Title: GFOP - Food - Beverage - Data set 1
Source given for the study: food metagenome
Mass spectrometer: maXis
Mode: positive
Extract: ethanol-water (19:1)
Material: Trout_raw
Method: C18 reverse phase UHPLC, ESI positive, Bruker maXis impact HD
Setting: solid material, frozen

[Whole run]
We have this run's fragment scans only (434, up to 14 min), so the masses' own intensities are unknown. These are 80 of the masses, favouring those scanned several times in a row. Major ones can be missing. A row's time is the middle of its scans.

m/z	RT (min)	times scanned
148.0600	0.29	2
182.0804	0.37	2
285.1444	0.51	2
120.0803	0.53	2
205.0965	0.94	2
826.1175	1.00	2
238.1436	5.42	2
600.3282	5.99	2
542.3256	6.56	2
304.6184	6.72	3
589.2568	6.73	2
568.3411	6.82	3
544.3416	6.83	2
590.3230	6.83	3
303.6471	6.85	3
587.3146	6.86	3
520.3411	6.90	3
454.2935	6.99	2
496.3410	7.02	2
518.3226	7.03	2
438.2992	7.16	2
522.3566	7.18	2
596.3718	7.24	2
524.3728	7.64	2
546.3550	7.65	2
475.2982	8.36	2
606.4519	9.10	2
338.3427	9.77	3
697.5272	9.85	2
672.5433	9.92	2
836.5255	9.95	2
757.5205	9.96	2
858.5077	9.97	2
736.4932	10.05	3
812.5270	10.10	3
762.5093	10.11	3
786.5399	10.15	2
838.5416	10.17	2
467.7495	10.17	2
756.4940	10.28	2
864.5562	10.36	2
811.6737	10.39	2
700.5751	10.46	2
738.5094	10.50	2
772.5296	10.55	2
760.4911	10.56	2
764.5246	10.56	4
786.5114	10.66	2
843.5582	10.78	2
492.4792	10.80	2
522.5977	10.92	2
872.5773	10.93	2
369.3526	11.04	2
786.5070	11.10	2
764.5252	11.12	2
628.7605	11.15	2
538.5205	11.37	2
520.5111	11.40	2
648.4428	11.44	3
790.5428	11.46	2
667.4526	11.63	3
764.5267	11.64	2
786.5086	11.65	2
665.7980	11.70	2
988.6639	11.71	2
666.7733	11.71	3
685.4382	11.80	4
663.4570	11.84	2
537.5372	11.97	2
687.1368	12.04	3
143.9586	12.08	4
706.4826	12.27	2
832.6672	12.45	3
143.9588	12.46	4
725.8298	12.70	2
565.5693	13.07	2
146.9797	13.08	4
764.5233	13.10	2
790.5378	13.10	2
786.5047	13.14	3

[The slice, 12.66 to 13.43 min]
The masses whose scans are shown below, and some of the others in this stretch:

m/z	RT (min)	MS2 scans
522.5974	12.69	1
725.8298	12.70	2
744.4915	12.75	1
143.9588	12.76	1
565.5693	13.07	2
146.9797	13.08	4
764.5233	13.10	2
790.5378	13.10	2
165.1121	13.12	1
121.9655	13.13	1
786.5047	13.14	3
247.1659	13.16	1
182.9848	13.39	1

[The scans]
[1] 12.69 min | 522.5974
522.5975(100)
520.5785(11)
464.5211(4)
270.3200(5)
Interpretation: Composition C36H76N+; not identified further.

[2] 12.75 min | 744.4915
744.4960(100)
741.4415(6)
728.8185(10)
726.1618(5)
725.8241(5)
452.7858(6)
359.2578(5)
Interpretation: Composition C41H72NNaO7P+; not identified further. This ion alone may not settle the call.

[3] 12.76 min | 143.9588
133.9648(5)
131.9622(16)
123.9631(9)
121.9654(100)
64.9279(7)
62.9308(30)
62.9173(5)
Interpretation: Reads as inorganic or metal-containing ion.

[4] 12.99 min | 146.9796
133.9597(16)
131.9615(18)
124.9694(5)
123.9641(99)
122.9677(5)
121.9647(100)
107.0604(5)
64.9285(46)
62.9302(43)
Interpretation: Reads as inorganic or metal-containing ion.

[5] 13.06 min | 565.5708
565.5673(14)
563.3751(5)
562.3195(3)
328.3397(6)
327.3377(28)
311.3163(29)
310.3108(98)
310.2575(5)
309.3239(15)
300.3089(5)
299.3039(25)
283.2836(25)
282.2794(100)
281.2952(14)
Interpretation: Tentatively N-[2-(hexadecanoylamino)ethyl]octadecanamide, CCCCCCCCCCCCCCCCCC(=O)NCCNC(=O)CCCCCCCCCCCCCCC or a related isomer (C36H72N2O2, [M+H]+). Class: Fatty Acyls.
Fragment ions:
- 281.2952 = C18H37N2+
- 282.2794 = C18H36NO+
- 299.3039 = C18H39N2O+
- 309.3239 = C20H41N2+
- 310.3108 = C20H40NO+
- 327.3377 = C20H43N2O+
- 565.5673 = precursor

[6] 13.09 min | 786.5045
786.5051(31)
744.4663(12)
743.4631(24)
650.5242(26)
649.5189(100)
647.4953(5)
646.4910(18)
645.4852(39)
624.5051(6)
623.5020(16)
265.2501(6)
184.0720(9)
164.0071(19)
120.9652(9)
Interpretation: Ion formula probably C43H74NNaO8P+. Class: Glycerophospholipids.
Fragment ions:
- 164.0071 = C2H8NNaO4P+
- 649.5189 = C41H70NaO4+ (C2H4NO4P lost)
- 743.4631 = C41H69NaO8P+ (C2H5N lost)
- 786.5051 = precursor

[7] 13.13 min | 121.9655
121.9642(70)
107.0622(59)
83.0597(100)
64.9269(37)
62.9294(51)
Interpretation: Reads as inorganic or metal-containing ion. A better scan would help confirm this.

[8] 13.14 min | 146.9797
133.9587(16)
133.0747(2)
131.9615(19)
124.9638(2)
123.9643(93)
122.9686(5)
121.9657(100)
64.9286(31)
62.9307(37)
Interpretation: Reads as inorganic or metal-containing ion.

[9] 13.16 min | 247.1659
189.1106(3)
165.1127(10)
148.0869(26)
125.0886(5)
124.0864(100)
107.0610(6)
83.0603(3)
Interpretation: Ion formula probably C12H19N6+.
Fragment ions:
- 107.0610 = C6H7N2+ (C6H12N4 lost)
- 124.0864 = C6H10N3+ (C6H9N3 lost)
- 148.0869 = C8H10N3+ (C4H9N3 lost)
- 165.1127 = C8H13N4+ (C4H6N2 lost)

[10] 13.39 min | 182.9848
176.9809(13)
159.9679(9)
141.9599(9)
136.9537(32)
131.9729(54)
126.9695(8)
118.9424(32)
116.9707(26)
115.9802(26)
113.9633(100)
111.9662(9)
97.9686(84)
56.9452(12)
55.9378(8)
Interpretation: Reads as inorganic or metal-containing ion.

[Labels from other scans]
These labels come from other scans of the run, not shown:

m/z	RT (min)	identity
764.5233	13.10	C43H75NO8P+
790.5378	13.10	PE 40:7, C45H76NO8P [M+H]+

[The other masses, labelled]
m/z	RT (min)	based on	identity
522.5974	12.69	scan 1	probably C36H76N+
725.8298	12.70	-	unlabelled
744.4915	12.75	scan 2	probably C41H72NNaO7P+
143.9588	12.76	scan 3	probably an inorganic or metal-containing ion
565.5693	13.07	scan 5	tentatively N-[2-(hexadecanoylamino)ethyl]octadecanamide or an isomer, C36H72N2O2 [M+H]+, usually a lab contaminant
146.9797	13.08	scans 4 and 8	probably an inorganic or metal-containing ion
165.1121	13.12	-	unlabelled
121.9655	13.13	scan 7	probably an inorganic or metal-containing ion
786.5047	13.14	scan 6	tentatively C43H74NNaO8P+
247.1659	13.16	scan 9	tentatively C12H19N6+
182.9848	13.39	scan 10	probably an inorganic or metal-containing ion